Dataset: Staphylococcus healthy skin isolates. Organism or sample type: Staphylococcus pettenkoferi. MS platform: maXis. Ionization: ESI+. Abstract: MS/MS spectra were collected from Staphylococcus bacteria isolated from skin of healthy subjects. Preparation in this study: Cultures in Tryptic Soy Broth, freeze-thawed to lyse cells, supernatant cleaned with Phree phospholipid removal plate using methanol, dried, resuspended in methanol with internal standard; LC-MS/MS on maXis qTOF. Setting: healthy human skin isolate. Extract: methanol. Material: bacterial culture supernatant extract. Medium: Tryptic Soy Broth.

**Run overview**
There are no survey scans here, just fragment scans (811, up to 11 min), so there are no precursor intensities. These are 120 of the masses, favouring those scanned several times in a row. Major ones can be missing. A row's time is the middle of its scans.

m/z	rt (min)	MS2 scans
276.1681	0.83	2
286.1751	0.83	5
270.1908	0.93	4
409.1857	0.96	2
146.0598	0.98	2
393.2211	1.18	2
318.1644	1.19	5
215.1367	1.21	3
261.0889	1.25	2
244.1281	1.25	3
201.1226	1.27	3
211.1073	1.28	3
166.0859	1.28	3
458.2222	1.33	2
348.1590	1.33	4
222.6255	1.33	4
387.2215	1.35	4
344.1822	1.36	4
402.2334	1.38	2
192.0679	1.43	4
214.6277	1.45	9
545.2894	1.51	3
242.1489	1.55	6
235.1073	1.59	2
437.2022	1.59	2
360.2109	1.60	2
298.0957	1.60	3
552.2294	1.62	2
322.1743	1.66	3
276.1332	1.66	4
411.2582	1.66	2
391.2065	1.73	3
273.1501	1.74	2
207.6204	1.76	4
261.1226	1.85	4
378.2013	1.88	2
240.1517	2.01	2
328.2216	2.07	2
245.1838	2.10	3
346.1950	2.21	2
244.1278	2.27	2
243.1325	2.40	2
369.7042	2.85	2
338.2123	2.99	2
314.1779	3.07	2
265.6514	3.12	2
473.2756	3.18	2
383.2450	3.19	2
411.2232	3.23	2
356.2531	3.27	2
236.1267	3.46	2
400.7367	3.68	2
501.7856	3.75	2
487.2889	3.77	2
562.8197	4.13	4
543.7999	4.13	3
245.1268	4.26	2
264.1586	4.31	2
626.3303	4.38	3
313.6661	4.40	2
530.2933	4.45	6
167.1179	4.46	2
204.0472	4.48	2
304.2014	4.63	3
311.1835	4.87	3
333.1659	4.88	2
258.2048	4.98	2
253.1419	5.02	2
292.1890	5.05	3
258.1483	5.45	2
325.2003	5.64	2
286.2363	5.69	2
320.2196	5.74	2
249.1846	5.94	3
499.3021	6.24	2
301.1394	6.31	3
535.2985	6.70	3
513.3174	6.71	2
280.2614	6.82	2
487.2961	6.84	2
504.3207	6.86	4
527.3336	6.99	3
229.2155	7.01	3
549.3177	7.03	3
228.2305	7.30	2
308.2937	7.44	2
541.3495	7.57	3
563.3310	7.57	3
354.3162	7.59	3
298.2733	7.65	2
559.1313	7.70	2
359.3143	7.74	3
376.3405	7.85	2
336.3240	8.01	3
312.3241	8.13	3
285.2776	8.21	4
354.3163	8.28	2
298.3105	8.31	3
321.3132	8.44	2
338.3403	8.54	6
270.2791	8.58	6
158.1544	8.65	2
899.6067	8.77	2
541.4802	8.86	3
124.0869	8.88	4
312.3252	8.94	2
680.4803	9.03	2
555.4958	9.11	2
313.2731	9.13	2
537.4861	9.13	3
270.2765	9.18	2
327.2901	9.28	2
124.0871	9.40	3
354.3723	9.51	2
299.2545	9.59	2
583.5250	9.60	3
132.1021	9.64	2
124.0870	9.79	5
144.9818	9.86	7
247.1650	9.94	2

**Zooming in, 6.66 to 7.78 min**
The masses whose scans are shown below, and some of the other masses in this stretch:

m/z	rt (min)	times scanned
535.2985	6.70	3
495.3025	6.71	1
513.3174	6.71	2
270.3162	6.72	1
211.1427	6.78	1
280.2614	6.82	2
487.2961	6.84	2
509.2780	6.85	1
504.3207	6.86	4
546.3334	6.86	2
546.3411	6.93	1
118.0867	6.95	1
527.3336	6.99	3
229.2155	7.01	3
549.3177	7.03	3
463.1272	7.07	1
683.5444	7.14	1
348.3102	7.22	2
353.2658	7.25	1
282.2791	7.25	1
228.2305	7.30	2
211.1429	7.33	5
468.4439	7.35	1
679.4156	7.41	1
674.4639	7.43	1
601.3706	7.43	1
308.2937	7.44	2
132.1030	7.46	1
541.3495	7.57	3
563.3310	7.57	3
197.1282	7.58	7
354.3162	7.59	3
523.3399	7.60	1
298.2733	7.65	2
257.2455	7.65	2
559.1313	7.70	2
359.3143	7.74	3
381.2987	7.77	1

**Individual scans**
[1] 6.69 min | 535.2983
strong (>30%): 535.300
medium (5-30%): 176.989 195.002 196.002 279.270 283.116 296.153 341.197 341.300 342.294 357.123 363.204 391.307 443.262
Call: A weak lead: LPG 18:0, C24H49O9P, [M+Na]+. A better scan would help confirm this.
Annotated peaks:
  195.002 = C3H9NaO6P+
  279.270 = C19H35O+
  535.300 = precursor

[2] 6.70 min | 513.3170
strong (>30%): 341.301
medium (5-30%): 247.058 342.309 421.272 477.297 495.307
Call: Elutes with scan 1, and together they fit one molecule, C24H49O9P, as [M+Na]+ there and [M+H]+ here. Probably LPG 18:0, C24H49O9P, as [M+H]+.
Annotated peaks:
  341.301 = C21H41O3+
  421.272 = C21H42O6P+ (loss of C3H8O3)
  477.297 = C24H46O7P+ (loss of 2 H2O)
  495.307 = C24H48O8P+ (loss of H2O)

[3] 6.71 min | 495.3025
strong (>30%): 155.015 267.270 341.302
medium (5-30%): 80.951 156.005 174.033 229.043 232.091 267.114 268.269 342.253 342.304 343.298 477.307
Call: Tentative composition C24H48O8P+. Another ion of the same compound would help confirm this.
Annotated peaks:
  267.270 = C18H35O+
  341.302 = C21H41O3+

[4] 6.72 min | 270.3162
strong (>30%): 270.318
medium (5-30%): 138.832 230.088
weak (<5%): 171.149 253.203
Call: Tentative composition C18H40N+.

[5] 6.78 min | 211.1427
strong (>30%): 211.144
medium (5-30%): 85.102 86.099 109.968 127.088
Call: Tentative composition C11H19N2O2+.
Annotated peaks:
  85.102 = C6H13+
  127.088 = C6H11N2O+ (loss of C5H8O)
  211.144 = precursor

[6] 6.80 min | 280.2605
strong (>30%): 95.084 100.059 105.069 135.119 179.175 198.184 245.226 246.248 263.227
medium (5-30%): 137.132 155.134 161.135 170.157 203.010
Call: Tentative composition C18H34NO+. Much of the strong signal is not assigned to this ion.

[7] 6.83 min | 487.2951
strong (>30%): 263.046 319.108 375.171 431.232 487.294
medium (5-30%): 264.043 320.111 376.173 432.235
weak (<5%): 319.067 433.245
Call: [M+H]+ of C29H43O4P; best candidate, uncertain: CC(C)(C)c1cc2c(c(C(C)(C)C)c1)OP(=O)(O)Oc1c(cc(C(C)(C)C)cc1C(C)(C)C)C2. Class: Organic phosphoric acids and derivatives.
Chance of each structure for C29H43O4P [M+H]+:
  CC(C)(C)c1cc2c(c(C(C)(C)C)c1)OP(=O)(O)Oc1c(cc(C(C)(C)C)cc1C(C)(C)C)C2, p=56%
  COP1(=O)Oc2c(cc(C(C)(C)C)cc2C(C)(C)C)-c2cc(C(C)(C)C)cc(C(C)(C)C)c2O1, p=3%
  CC(C)(C)c1cc(C(C)(C)C)c2cc1Cc1cc(c(C(C)(C)C)cc1C(C)(C)C)OP(=O)(O)O2, p=3%
  something else, p=38%
Annotated peaks:
  319.108 = C17H20O4P+
  375.171 = C21H28O4P+
  431.232 = C25H36O4P+ (loss of C4H8)
  433.245 = C25H38O4P+ (loss of C4H6)
  487.294 = precursor

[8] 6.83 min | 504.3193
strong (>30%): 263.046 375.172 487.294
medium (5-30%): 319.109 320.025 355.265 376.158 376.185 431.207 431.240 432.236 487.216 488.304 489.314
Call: Appears at about the same time as scan 7, and the two masses fit one molecule, C29H43O4P, as [M+H]+ there and [M+NH4]+ here. That would make the ion C29H47NO4P+.
Chance of each structure for C29H43O4P [M+NH4]+:
  CC(C)(C)c1cc2c(c(C(C)(C)C)c1)OP(=O)(O)Oc1c(cc(C(C)(C)C)cc1C(C)(C)C)C2, p=47%
  something else, p=53%
Annotated peaks:
  319.109 = C17H20O4P+
  375.172 = C21H28O4P+
  487.294 = C29H44O4P+ (loss of NH3)

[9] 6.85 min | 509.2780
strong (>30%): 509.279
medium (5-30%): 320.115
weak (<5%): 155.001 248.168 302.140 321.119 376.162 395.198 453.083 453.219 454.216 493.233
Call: Appears at about the same time as scan 7, and the two masses fit one molecule, C29H43O4P, as [M+H]+ there and [M+Na]+ here. [M+Na]+ of C29H43O4P; best candidate, uncertain: CC(C)(C)c1cc2c(c(C(C)(C)C)c1)OP(=O)(O)Oc1c(cc(C(C)(C)C)cc1C(C)(C)C)C2. Class: Organic phosphoric acids and derivatives. Another ion of the same compound would help confirm this.
Annotated peaks:
  321.119 = C15H23NaO4P+
  453.219 = C25H35NaO4P+ (loss of C4H8)
  509.279 = precursor

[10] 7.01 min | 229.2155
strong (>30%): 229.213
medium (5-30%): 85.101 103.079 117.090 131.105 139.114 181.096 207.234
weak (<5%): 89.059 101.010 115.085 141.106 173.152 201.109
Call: C14H29O2+; most likely C14H28O2 as [M+H]+. No structure assigned.

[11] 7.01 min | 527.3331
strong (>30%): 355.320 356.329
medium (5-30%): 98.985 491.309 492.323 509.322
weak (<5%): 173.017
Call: A weak lead: LPG 19:0, C25H51O9P, [M+H]+.
Annotated peaks:
  98.985 = H4O4P+
  355.320 = C22H43O3+
  491.309 = C25H48O7P+ (loss of 2 H2O)
  509.322 = C25H50O8P+ (loss of H2O)

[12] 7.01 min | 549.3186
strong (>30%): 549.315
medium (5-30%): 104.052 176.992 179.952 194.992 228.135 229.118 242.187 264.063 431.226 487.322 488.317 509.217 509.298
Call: Elutes with scan 11, and together they fit one molecule, C25H51O9P, as [M+H]+ there and [M+Na]+ here. That would make the ion C25H51NaO9P+.

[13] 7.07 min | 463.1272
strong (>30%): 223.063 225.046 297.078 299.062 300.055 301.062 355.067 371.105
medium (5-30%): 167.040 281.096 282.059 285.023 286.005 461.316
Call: Tentative composition C23H22F3N2O3S+. A better scan would help confirm this.

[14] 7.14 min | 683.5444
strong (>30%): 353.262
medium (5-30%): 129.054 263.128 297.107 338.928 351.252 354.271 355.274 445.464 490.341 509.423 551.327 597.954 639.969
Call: Tentative composition C38H76NaO8+. A better scan would help confirm this.
Annotated peaks:
  353.262 = C19H38NaO4+
  509.423 = C29H58NaO5+

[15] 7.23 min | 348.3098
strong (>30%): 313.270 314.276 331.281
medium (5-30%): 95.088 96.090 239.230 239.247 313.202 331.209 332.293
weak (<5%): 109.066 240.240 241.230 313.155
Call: A weak lead: MG 16:0, C19H38O4, [M+NH4]+. A better scan would help confirm this.
Annotated peaks:
  109.066 = C7H9O+
  313.270 = C19H37O3+ (loss of H2O + NH3)
  331.281 = C19H39O4+ (loss of NH3)

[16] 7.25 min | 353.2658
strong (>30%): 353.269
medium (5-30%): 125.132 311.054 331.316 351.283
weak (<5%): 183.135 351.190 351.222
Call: Comes out with scan 15, and together they fit one molecule, C19H38O4, as [M+NH4]+ there and [M+Na]+ here. The ion is then C19H38NaO4+.

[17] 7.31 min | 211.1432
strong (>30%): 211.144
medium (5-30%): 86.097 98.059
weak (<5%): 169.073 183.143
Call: C11H19N2O2+; most likely C11H18N2O2 as [M+H]+. No structure assigned. Class: Carboxylic acids and derivatives.
Chance of each structure for C11H18N2O2 [M+H]+:
  Cyclo(proline-leucine), CC(C)CC1NC(=O)C2CCCN2C1=O, p=36%
  something else, p=64%
Annotated peaks:
  86.097 = C5H12N+
  98.059 = C5H8NO+
  211.144 = precursor

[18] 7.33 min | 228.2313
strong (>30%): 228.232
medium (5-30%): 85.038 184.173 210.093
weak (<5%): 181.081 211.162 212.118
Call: Tentative composition C14H30NO+. A better scan would help confirm this.

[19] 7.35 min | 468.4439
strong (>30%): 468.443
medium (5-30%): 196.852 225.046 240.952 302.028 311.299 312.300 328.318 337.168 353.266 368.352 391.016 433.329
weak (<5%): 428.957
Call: Tentative composition C29H58NO3+. A better scan would help confirm this.

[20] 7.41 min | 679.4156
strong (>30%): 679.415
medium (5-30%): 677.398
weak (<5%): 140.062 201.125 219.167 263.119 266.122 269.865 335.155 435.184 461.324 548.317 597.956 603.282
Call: Tentative composition C39H60NaO8+. Another ion of the same compound would help confirm this.

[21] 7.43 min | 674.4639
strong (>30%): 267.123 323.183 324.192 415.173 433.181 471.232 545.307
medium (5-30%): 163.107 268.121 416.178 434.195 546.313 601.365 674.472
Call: C39H64NO8+; most likely C39H60O8 as [M+NH4]+. No structure assigned. Class: Benzene and substituted derivatives.
Chance of each structure for C39H60O8 [M+NH4]+:
  CC(C)(C)c1cc(CCC(=O)OCC(CO)(CO)COC(=O)CCc2cc(C(C)(C)C)c(O)c(C(C)(C)C)c2)cc(C(C)(C)C)c1O, p=49%
  something else, p=51%
Annotated peaks:
  267.123 = C14H19O5+
  323.183 = C18H27O5+
  433.181 = C23H29O8+
  545.307 = C31H45O8+

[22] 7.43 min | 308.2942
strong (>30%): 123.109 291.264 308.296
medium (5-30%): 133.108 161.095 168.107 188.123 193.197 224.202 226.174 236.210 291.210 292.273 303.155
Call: Tentative composition C20H38NO+. A better scan would help confirm this. Much of the strong signal is not assigned to this ion.

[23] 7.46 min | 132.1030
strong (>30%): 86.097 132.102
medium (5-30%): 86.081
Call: C6H14NO2+; most likely C6H13NO2 as [M+H]+. No structure assigned. A better scan would help confirm this.
Chance of each structure for C6H13NO2 [M+H]+:
  Isoleucine, CCC(C)C(N)C(=O)O, p=28%
  Leucine, CC(C)CC(N)C(=O)O, p=3%
  something else, p=69%
Annotated peaks:
  86.097 = C5H12N+ (loss of CH2O2)
  132.102 = precursor

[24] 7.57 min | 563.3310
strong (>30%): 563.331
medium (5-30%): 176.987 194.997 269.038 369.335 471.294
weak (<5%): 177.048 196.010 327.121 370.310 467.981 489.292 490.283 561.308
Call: Tentative composition C26H53NaO9P+. Another ion of the same compound would help confirm this.
Annotated peaks:
  369.335 = C23H45O3+
  563.331 = precursor

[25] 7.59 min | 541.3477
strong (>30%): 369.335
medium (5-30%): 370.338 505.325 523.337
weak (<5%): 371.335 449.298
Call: A weak lead: LPG 20:0, C26H53O9P, [M+H]+.
Annotated peaks:
  369.335 = C23H45O3+
  449.298 = C23H46O6P+ (loss of C3H8O3)
  505.325 = C26H50O7P+ (loss of 2 H2O)
  523.337 = C26H52O8P+ (loss of H2O)

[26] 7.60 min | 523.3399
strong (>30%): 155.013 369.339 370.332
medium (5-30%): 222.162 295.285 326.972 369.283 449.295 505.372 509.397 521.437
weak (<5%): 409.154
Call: Comes out with scan 25, and the two masses fit one molecule, C26H53O9P, as [M+H]+ there and [M+H-H2O]+ here. A weak lead: LPG 20:0, C26H53O9P, [M+H-H2O]+. Another ion of the same compound would help confirm this.
Annotated peaks:
  369.339 = C23H45O3+

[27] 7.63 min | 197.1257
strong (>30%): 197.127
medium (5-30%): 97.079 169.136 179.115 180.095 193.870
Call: Tentative composition C10H17N2O2+. A better scan would help confirm this.

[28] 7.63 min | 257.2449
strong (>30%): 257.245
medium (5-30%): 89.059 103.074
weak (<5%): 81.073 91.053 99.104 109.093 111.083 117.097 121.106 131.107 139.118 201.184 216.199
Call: Tentative composition C16H33O2+.

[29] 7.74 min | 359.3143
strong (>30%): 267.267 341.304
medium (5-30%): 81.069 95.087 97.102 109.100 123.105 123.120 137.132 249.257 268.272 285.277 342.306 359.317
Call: Probably MG 18:0, C21H42O4, as [M+H]+.
Annotated peaks:
  81.069 = C6H9+
  97.102 = C7H13+
  109.100 = C8H13+
  137.132 = C10H17+
  249.257 = C18H33+
  267.267 = C18H35O+ (loss of C3H8O3)
  285.277 = C18H37O2+ (loss of C3H6O2)
  341.304 = C21H41O3+ (loss of H2O)
  359.317 = precursor

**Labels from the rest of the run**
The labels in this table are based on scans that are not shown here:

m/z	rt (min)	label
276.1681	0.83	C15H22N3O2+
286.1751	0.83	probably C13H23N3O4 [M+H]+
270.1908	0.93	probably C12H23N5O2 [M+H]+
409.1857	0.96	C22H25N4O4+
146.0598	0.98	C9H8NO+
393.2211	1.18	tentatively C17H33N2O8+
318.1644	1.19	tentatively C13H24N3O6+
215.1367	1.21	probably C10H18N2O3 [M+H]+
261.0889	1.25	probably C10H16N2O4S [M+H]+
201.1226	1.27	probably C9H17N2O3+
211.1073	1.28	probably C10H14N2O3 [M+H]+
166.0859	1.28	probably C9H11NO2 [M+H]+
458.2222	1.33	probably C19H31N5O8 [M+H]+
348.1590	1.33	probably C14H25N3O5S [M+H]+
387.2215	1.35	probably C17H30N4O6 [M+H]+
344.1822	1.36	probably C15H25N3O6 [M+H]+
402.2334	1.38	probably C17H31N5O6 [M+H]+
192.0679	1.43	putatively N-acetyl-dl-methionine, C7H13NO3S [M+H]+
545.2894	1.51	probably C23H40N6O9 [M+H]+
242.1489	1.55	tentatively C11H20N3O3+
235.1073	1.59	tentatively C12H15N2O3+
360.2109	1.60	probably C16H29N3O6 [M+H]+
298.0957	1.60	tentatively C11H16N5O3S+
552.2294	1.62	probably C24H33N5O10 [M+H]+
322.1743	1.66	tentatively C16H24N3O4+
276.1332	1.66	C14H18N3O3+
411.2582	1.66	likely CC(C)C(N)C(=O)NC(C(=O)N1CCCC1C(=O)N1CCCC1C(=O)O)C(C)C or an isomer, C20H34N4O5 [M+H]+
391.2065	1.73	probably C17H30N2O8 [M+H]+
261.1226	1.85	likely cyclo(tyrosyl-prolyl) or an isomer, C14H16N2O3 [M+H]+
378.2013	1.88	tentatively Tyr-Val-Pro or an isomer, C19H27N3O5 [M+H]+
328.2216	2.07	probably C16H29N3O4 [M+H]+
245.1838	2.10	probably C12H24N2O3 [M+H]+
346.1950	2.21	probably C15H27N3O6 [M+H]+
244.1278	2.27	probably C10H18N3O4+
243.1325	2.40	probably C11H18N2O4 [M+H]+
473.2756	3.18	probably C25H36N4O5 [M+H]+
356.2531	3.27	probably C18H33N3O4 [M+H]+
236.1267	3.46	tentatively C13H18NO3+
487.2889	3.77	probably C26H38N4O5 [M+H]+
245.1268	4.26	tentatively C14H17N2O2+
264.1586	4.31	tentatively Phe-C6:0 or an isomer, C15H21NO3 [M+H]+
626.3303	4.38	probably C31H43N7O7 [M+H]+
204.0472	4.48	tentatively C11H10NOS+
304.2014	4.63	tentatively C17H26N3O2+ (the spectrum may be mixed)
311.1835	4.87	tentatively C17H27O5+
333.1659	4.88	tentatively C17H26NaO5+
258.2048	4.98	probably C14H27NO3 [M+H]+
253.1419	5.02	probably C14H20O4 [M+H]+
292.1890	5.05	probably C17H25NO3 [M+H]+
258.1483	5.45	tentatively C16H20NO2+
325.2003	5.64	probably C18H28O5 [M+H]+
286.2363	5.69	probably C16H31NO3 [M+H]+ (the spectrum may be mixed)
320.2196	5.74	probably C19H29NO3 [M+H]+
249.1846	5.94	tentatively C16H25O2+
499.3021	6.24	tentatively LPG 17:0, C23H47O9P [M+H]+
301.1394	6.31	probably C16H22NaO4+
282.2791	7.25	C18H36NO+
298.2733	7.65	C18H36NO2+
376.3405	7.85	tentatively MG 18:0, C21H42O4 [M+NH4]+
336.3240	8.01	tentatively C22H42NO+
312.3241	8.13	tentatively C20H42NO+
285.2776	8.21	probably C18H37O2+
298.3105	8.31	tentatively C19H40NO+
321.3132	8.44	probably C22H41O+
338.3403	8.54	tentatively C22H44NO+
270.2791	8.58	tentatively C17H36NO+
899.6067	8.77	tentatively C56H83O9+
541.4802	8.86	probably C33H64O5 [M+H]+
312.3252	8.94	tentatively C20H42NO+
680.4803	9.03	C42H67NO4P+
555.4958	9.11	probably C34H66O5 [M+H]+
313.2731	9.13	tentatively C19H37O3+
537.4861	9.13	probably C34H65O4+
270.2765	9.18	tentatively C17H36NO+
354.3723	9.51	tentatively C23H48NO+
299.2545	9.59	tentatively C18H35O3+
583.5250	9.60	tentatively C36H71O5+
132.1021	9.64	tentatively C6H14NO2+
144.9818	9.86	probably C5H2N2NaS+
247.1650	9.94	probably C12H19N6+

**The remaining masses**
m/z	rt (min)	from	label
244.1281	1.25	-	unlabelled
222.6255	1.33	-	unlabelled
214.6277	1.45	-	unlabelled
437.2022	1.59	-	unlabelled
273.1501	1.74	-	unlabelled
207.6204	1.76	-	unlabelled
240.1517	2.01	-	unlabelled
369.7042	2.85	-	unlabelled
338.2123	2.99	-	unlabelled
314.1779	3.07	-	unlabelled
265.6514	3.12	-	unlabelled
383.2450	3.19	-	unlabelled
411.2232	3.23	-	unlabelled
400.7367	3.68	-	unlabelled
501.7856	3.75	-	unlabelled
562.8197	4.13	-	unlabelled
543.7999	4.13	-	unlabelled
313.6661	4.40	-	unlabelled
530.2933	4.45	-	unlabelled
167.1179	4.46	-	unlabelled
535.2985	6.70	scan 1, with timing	probably [M+Na]+ of the molecule that gives 513.3174 (likely LPG 18:0)
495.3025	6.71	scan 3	tentatively C24H48O8P+
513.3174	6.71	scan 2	likely LPG 18:0, C24H49O9P [M+H]+
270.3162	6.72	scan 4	tentatively C18H40N+
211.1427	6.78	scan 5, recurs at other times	tentatively C11H19N2O2+ (perhaps background, or a peak's tail)
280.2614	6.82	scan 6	tentatively C18H34NO+ (the spectrum may be mixed)
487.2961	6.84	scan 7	tentatively CC(C)(C)c1cc2c(c(C(C)(C)C)c1)OP(=O)(O)Oc1c(cc(C(C)(C)C)cc1C(C)(C)C)C2, C29H43O4P [M+H]+, usually a lab contaminant
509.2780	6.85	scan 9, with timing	probably [M+Na]+ of the molecule that gives 487.2961 (C29H43O4P), usually a lab contaminant
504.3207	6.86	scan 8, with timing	probably [M+NH4]+ of the molecule that gives 487.2961 (C29H43O4P), usually a lab contaminant
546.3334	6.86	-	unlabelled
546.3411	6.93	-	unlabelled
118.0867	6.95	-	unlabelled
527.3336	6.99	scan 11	tentatively LPG 19:0, C25H51O9P [M+H]+
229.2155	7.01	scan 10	probably C14H28O2 [M+H]+
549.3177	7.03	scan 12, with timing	probably [M+Na]+ of the molecule that gives 527.3336 (tentatively LPG 19:0)
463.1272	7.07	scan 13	tentatively C23H22F3N2O3S+
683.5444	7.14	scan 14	tentatively C38H76NaO8+
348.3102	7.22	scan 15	tentatively MG 16:0, C19H38O4 [M+NH4]+
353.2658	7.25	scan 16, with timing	probably [M+Na]+ of the molecule that gives 348.3102 (tentatively MG 16:0)
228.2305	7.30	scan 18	tentatively C14H30NO+
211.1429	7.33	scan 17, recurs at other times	probably C11H18N2O2 [M+H]+ (perhaps background, or a peak's tail)
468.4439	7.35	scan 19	tentatively C29H58NO3+
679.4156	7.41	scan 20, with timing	probably [M+Na]+ of the molecule that gives 674.4639 (C39H60O8)
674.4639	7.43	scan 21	probably C39H60O8 [M+NH4]+
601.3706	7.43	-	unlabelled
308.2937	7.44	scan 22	tentatively C20H38NO+ (the spectrum may be mixed)
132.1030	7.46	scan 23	probably C6H13NO2 [M+H]+
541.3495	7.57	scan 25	tentatively LPG 20:0, C26H53O9P [M+H]+
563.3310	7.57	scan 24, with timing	probably [M+Na]+ of the molecule that gives 541.3495 (tentatively LPG 20:0)
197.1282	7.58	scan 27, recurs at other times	tentatively C10H17N2O2+ (perhaps background, or a peak's tail)
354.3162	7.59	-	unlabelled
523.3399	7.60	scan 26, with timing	probably [M+H-H2O]+ of the molecule that gives 541.3495 (tentatively LPG 20:0)
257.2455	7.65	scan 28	tentatively C16H33O2+
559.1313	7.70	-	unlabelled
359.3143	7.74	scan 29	likely MG 18:0, C21H42O4 [M+H]+
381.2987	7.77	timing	probably [M+Na]+ of the molecule that gives 359.3143 (likely MG 18:0)
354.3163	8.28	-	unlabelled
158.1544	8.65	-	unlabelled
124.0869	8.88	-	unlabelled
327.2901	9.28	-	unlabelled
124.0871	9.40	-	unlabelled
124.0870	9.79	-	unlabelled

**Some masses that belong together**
- At 6.71 min, 2 masses probably come from one molecule, likely LPG 18:0 (C24H49O9P): 513.3174 [M+H]+ and 535.2985 [M+Na]+.
- At 6.84 min, 3 masses probably come from one molecule, tentatively CC(C)(C)c1cc2c(c(C(C)(C)C)c1)OP(=O)(O)Oc1c(cc(C(C)(C)C)cc1C(C)(C)C)C2 (C29H43O4P), usually a lab contaminant: 487.2961 [M+H]+, 509.2780 [M+Na]+ and 504.3207 [M+NH4]+.
- At 6.99 min, 2 masses probably come from one molecule, tentatively LPG 19:0 (C25H51O9P): 527.3336 [M+H]+ and 549.3177 [M+Na]+.
- At 7.22 min, 2 masses probably come from one molecule, tentatively MG 16:0 (C19H38O4): 348.3102 [M+NH4]+ and 353.2658 [M+Na]+.
- At 7.43 min, 2 masses probably come from one molecule, C39H60O8: 674.4639 [M+NH4]+ and 679.4156 [M+Na]+.
- At 7.57 min, 3 masses probably come from one molecule, tentatively LPG 20:0 (C26H53O9P): 541.3495 [M+H]+, 563.3310 [M+Na]+ and 523.3399 [M+H-H2O]+.
- At 7.74 min, 2 masses probably come from one molecule, likely MG 18:0 (C21H42O4): 359.3143 [M+H]+ and 381.2987 [M+Na]+.